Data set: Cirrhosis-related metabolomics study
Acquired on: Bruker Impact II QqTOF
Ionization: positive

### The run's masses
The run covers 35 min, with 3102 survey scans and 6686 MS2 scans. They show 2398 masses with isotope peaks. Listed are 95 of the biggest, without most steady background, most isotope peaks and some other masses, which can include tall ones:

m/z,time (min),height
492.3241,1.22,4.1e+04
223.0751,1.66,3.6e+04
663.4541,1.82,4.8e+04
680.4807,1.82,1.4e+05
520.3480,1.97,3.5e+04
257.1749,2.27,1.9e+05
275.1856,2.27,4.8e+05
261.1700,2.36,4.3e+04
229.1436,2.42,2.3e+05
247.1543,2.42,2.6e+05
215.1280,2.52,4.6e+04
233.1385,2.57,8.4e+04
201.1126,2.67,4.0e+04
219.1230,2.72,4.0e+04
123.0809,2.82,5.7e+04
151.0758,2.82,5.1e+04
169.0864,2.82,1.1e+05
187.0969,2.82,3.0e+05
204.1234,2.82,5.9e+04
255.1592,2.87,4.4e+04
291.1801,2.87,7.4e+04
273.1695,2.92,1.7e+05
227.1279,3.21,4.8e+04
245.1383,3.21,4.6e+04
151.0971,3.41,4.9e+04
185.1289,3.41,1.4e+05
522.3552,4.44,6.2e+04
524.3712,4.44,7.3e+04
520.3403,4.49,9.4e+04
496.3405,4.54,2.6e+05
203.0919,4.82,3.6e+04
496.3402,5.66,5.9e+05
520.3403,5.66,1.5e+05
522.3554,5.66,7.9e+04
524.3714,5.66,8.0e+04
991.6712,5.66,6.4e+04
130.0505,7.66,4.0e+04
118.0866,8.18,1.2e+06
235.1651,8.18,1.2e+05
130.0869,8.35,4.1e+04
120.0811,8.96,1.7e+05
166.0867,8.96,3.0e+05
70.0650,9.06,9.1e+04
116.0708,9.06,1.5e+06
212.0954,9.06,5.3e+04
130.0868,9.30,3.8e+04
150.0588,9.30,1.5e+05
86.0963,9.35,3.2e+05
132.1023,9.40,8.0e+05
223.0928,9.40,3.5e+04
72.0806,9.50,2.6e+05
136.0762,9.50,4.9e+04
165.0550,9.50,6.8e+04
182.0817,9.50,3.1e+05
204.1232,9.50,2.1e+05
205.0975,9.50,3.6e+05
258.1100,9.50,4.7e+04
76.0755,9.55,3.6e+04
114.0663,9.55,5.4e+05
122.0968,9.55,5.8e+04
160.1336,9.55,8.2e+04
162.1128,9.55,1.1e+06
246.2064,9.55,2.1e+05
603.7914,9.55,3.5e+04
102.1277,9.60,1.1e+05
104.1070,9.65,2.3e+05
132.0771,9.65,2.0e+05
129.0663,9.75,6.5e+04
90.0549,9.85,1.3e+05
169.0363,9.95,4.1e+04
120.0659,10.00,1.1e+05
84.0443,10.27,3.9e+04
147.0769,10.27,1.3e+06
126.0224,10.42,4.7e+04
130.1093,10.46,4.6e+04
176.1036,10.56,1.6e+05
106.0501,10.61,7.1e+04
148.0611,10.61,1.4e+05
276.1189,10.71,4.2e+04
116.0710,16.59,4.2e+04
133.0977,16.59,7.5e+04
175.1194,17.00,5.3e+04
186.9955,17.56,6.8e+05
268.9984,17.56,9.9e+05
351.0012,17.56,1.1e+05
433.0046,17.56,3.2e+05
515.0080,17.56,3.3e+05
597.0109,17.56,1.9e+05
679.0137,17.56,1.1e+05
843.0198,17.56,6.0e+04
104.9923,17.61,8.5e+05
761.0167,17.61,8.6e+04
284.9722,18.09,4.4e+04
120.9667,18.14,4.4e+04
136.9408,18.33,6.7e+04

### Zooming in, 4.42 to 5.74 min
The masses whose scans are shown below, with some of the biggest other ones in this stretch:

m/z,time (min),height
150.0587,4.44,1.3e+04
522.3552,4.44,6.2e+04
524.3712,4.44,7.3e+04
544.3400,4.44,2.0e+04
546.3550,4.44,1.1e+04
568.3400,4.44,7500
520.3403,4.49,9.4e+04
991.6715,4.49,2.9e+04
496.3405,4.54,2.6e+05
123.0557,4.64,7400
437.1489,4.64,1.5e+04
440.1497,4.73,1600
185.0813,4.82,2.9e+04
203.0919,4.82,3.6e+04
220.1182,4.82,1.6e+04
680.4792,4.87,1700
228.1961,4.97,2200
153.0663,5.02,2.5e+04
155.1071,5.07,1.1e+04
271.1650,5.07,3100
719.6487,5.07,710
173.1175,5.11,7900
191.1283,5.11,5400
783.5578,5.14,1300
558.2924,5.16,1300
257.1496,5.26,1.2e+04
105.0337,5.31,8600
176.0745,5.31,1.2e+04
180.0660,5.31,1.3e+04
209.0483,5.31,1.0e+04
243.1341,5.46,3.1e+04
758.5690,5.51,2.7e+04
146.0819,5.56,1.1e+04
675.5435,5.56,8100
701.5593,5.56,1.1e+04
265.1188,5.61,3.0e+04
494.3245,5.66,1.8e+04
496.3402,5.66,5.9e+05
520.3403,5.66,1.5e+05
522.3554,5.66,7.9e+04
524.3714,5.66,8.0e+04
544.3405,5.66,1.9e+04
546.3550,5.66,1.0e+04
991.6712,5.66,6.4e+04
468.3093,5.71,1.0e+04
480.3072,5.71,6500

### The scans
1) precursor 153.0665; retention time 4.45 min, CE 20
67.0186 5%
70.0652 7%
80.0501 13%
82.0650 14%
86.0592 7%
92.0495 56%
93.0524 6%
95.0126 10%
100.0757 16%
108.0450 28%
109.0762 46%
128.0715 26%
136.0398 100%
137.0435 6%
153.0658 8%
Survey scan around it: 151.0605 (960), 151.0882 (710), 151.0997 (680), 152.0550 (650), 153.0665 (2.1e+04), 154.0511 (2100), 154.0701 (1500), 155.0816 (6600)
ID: Level 3: C7H8N2O2 | [M+H]+ | Cn1ccc(=O)c(C(N)=O)c1 or isomer.
Fragment ions: 67.0186 C4H3O+ loss of C3H6N2O; 80.0501 C5H6N+ loss of C2H3NO2; 92.0495 C6H6N+ loss of CH3NO2; 95.0126 C5H3O2+ loss of C2H6N2; 108.0450 C6H6NO+ loss of CH3NO; 136.0398 C7H6NO2+ loss of NH3; 153.0658 C7H9N2O2+ (precursor)

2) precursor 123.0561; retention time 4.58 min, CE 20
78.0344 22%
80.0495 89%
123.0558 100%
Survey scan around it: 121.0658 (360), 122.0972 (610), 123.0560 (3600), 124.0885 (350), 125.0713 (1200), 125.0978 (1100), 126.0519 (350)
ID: Likely Nicotinamide, NC(=O)c1cccnc1 (C6H6N2O, [M+H]+).
Fragment ions: 78.0344 C5H4N+ loss of CH3NO; 80.0495 C5H6N+ loss of HNCO; 123.0558 C6H7N2O+ (precursor)
Structure candidates for C6H6N2O [M+H]+, most likely first: Nicotinamide, NC(=O)c1cccnc1: 0.87; Isonicotinamide, NC(=O)c1ccncc1: 0.04; none of these: 0.09

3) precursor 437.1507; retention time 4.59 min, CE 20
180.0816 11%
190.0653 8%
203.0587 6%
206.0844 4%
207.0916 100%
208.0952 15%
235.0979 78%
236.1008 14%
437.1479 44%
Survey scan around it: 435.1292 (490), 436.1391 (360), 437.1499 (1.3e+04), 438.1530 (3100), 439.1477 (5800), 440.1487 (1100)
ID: Losartan carboxylic acid, C22H21ClN6O2, [M+H]+, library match (level 2). SMILES CCCCc1nc(Cl)c(C(=O)O)n1Cc1ccc(-c2ccccc2-c2nn[nH]n2)cc1.
Fragment ions: 180.0816 C13H10N+; 437.1479 C22H22ClN6O2+ (precursor)

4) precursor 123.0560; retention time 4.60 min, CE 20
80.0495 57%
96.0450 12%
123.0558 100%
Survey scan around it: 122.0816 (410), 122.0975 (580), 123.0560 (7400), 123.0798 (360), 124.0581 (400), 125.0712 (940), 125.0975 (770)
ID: Likely Nicotinamide, NC(=O)c1cccnc1 (C6H6N2O, [M+H]+).
Fragment ions: 80.0495 C5H6N+ loss of HNCO; 96.0450 C5H6NO+ loss of HCN; 123.0558 C6H7N2O+ (precursor)
Structure candidates for C6H6N2O [M+H]+, most likely first: Nicotinamide, NC(=O)c1cccnc1: 0.78; Isonicotinamide, NC(=O)c1ccncc1: 0.08; none of these: 0.14

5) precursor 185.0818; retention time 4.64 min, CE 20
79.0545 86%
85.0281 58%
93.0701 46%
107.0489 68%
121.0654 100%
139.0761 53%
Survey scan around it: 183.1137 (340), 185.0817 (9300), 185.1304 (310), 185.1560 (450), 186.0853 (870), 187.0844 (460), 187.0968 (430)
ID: Likely formula C9H12O4 ([M+H]+, ion C9H13O4+).
Fragment ions: 79.0545 C6H7+ loss of C3H6O4; 85.0281 C4H5O2+ loss of C5H8O2; 93.0701 C7H9+ loss of C2H4O4; 107.0489 C7H7O+ loss of C2H6O3; 121.0654 C8H9O+ loss of CH2O2 + H2O; 139.0761 C8H11O2+ loss of CH2O2

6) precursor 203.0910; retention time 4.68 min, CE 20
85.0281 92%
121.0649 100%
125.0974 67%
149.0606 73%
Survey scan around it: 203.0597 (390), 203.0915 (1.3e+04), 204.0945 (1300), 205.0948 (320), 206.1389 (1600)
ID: Likely formula C9H14O5 ([M+H]+, ion C9H15O5+). Another ion of the same compound would help confirm this.
Fragment ions: 85.0281 C4H5O2+ loss of C5H10O3; 121.0649 C8H9O+; 125.0974 C8H13O+ loss of CH2O4; 149.0606 C9H9O2+ loss of 3 H2O

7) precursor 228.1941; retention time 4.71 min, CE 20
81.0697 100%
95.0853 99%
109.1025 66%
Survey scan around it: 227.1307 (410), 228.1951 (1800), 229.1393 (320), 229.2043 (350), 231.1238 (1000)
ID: Composition C13H26NO2+; not identified further.
Fragment ions: 81.0697 C6H9+ loss of C7H17NO2; 95.0853 C7H11+ loss of C6H15NO2; 109.1025 C8H13+ loss of C5H13NO2

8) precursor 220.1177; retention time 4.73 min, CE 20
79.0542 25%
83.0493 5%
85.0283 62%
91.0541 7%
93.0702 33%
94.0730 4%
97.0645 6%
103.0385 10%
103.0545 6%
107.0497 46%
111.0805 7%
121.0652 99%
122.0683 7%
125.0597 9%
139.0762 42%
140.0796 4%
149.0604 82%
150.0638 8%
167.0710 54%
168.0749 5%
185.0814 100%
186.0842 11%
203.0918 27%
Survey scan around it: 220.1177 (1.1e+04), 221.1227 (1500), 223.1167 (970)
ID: Comes out with scan 6, and together they fit one molecule, C9H14O5, as [M+H]+ there and [M+NH4]+ here. The ion is then C9H18NO5+.
Fragment ions: 79.0542 C6H7+; 83.0493 C5H7O+ loss of C4H11NO4; 85.0283 C4H5O2+ loss of C5H13NO3; 91.0541 C7H7+; 93.0702 C7H9+; 97.0645 C6H9O+ loss of C3H9NO4; 103.0385 C4H7O3+ loss of C5H11NO2; 103.0545 C8H7+; 107.0497 C7H7O+; 111.0805 C7H11O+ loss of C2H7NO4; 121.0652 C8H9O+; 125.0597 C7H9O2+; 139.0762 C8H11O2+; 149.0604 C9H9O2+; 167.0710 C9H11O3+ loss of 2 H2O + NH3; 185.0814 C9H13O4+ loss of H2O + NH3; 203.0918 C9H15O5+ loss of NH3

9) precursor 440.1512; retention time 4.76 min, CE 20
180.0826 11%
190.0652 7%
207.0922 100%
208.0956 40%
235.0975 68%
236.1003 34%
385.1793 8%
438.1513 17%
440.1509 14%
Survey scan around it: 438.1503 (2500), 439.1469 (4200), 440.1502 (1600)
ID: Ranked ion formulas (unconfirmed): C15H26N3O12+, score 0.21. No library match.

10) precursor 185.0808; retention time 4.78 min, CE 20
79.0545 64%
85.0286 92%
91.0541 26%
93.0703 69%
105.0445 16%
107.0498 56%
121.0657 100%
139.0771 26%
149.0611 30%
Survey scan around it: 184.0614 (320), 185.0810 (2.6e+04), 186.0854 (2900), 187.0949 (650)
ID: Composition C9H13O4+; not identified further.
Fragment ions: 79.0545 C6H7+ loss of C3H6O4; 85.0286 C4H5O2+ loss of C5H8O2; 91.0541 C7H7+ loss of C2H6O4; 93.0703 C7H9+ loss of C2H4O4; 107.0498 C7H7O+ loss of C2H6O3; 121.0657 C8H9O+ loss of CH2O2 + H2O; 139.0771 C8H11O2+ loss of CH2O2; 149.0611 C9H9O2+ loss of 2 H2O

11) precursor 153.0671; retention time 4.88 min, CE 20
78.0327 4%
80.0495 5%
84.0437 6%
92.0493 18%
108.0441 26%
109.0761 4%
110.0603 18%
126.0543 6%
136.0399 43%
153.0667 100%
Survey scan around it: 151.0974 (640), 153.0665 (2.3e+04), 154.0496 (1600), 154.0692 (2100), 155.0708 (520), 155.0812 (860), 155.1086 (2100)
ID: [M+H]+ of C7H8N2O2: N1-Methyl-2-pyridone-5-carboxamide, Cn1cc(C(N)=O)ccc1=O. Likely class: Pyridines and derivatives.
Fragment ions: 78.0327 C5H4N+ loss of C2H5NO2; 80.0495 C5H6N+ loss of C2H3NO2; 84.0437 C4H6NO+ loss of C3H3NO; 92.0493 C6H6N+ loss of CH3NO2; 108.0441 C6H6NO+ loss of CH3NO; 109.0761 C6H9N2+ loss of CO2; 110.0603 C6H8NO+ loss of HNCO; 126.0543 C6H8NO2+ loss of HCN; 136.0399 C7H6NO2+ loss of NH3; 153.0667 C7H9N2O2+ (precursor)
Structure candidates for C7H8N2O2 [M+H]+, most likely first: N1-Methyl-2-pyridone-5-carboxamide, Cn1cc(C(N)=O)ccc1=O: 0.93; none of these: 0.07

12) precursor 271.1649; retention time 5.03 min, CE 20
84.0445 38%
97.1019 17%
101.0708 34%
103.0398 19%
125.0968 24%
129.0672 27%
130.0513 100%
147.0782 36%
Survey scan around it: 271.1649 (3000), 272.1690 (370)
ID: Likely formula C13H22N2O4 ([M+H]+, ion C13H23N2O4+). Likely class: Carboxylic acids and derivatives.
Fragment ions: 84.0445 C4H6NO+ loss of C9H17NO3; 97.1019 C7H13+ loss of C6H10N2O4; 101.0708 C4H9N2O+ loss of C9H14O3; 103.0398 C4H7O3+ loss of C9H16N2O; 125.0968 C8H13O+ loss of C5H10N2O3; 129.0672 C5H9N2O2+ loss of C8H14O2; 130.0513 C5H8NO3+ loss of C8H15NO; 147.0782 C5H11N2O3+ loss of C8H12O

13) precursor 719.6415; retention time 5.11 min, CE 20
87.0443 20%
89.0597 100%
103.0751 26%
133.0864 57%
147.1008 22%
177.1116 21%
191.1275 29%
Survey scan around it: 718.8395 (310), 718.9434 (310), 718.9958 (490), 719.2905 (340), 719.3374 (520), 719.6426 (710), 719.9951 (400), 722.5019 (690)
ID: Small ions: 89.0597 C4H9O2+, 87.0443 C4H7O2+. Often a marker: 89.0597 (polyethylene glycol unit); isomers are possible. No confident formula. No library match. The spectrum may be mixed.

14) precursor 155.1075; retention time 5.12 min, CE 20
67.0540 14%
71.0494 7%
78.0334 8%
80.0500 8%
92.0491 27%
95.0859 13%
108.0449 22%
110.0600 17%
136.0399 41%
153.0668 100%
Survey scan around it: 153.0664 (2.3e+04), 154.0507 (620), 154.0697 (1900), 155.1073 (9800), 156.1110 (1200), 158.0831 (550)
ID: Ion formula probably C9H15O2+. May be an in-source fragment. Some main peaks are unassigned, so the spectrum may be mixed.

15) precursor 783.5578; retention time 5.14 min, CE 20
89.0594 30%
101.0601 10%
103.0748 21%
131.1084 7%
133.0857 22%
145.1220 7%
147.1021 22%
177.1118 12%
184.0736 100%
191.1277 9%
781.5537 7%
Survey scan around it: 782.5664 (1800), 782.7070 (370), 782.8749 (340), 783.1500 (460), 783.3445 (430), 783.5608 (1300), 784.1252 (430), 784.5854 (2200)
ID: Small ions: 131.1084 C7H15O2+, 89.0594 C4H9O2+. Often a marker: 89.0594 (polyethylene glycol unit); isomers are possible. No confident formula. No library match. The spectrum may be mixed.

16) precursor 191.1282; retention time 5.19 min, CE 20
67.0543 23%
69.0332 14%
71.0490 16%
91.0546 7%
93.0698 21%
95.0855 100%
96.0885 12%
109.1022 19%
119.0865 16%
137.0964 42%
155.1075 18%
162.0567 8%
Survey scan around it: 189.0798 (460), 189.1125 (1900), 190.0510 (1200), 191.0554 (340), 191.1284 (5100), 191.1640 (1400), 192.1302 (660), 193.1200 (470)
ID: Likely formula C9H18O4 ([M+H]+, ion C9H19O4+).
Fragment ions: 67.0543 C5H7+; 69.0332 C4H5O+; 71.0490 C4H7O+ loss of C5H12O3; 91.0546 C7H7+; 93.0698 C7H9+; 95.0855 C7H11+; 109.1022 C8H13+; 119.0865 C9H11+; 137.0964 C9H13O+ loss of 3 H2O; 155.1075 C9H15O2+ loss of 2 H2O

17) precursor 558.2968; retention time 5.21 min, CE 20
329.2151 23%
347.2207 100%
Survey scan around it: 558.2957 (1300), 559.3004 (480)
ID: Composition C27H44NO11+; not identified further. This scan alone may not settle the call.
Fragment ions: 347.2207 C21H31O4+

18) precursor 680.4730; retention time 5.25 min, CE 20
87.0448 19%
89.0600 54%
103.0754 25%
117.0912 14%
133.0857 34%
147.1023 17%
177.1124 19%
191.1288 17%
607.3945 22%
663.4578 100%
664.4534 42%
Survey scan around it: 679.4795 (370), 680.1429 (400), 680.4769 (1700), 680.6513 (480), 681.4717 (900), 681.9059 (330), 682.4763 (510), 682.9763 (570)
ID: Small ions: 89.0600 C4H9O2+, 87.0448 C4H7O2+. Often a marker: 89.0600 (polyethylene glycol unit); isomers are possible. Ranked ion formulas (unconfirmed): C35H70NO9S+, score 0.10. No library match.

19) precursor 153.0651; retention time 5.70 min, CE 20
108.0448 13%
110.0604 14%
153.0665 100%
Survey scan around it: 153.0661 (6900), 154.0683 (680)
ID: Composition C7H9N2O2+; not identified further.
Fragment ions: 108.0448 C6H6NO+ loss of CH3NO; 110.0604 C6H8NO+ loss of HNCO; 153.0665 C7H9N2O2+ (precursor)
Structure candidates for C7H8N2O2 [M+H]+, most likely first: N1-Methyl-2-pyridone-5-carboxamide, Cn1cc(C(N)=O)ccc1=O: 0.11; none of these: 0.89

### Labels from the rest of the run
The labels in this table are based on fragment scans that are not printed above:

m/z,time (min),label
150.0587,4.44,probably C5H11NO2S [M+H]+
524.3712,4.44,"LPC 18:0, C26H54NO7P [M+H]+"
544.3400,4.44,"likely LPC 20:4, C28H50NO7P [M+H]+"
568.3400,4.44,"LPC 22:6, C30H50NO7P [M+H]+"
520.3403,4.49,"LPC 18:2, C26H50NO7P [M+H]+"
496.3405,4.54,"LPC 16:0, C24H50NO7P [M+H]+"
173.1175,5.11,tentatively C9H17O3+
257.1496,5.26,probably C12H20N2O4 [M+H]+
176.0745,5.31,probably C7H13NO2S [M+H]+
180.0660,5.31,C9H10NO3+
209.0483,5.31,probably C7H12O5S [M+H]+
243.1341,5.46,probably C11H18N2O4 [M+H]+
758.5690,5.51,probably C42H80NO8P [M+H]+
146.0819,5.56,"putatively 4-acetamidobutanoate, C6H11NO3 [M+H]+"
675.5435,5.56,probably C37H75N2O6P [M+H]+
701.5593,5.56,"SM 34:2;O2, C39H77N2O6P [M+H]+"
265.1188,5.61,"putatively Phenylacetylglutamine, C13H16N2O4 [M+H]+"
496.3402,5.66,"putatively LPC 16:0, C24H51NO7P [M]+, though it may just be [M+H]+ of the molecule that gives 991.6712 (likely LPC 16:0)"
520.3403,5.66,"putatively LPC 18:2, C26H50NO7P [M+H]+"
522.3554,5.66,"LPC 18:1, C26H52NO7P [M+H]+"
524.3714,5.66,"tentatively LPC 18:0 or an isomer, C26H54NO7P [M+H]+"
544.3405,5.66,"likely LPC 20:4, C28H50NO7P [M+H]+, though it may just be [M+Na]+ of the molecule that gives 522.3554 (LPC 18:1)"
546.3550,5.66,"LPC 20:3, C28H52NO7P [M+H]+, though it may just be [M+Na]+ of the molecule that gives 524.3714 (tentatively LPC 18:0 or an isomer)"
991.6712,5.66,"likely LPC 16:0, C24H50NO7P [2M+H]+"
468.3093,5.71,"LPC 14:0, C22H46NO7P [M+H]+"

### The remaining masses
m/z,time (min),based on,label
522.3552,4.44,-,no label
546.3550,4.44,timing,probably [M+Na]+ of the molecule that gives 524.3712 (LPC 18:0)
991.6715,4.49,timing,probably [2M+H]+ of the molecule that gives 496.3405 (LPC 16:0)
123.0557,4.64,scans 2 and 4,"likely Nicotinamide, C6H6N2O [M+H]+"
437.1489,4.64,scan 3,"putatively Losartan carboxylic acid, C22H21ClN6O2 [M+H]+"
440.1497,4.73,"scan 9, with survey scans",probably an isotope peak of 437.1489
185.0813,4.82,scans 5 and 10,probably C9H12O4 [M+H]+
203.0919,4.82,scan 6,probably C9H14O5 [M+H]+
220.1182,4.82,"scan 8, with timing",probably [M+NH4]+ of the molecule that gives 203.0919 (C9H14O5)
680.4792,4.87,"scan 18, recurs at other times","no label (perhaps background, or a peak's tail)"
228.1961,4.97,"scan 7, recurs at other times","C13H26NO2+ (perhaps background, or a peak's tail)"
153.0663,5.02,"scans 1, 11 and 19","N1-Methyl-2-pyridone-5-carboxamide, C7H8N2O2 [M+H]+"
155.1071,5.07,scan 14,tentatively C9H15O2+ (the spectrum may be mixed)
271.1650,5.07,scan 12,probably C13H22N2O4 [M+H]+
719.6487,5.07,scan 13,no label
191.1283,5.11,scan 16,probably C9H18O4 [M+H]+
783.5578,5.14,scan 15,no label
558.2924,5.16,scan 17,probably C27H44NO11+
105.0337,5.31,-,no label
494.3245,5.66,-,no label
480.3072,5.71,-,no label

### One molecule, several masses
- At 4.44 min, 2 masses probably come from one molecule, LPC 18:0 (C26H54NO7P): 524.3712 [M+H]+ and 546.3550 [M+Na]+.
- At 4.54 min, 2 masses probably come from one molecule, LPC 16:0 (C24H50NO7P): 496.3405 [M+H]+ and 991.6715 [2M+H]+.
- At 4.82 min, 2 masses probably come from one molecule, C9H14O5: 203.0919 [M+H]+ and 220.1182 [M+NH4]+.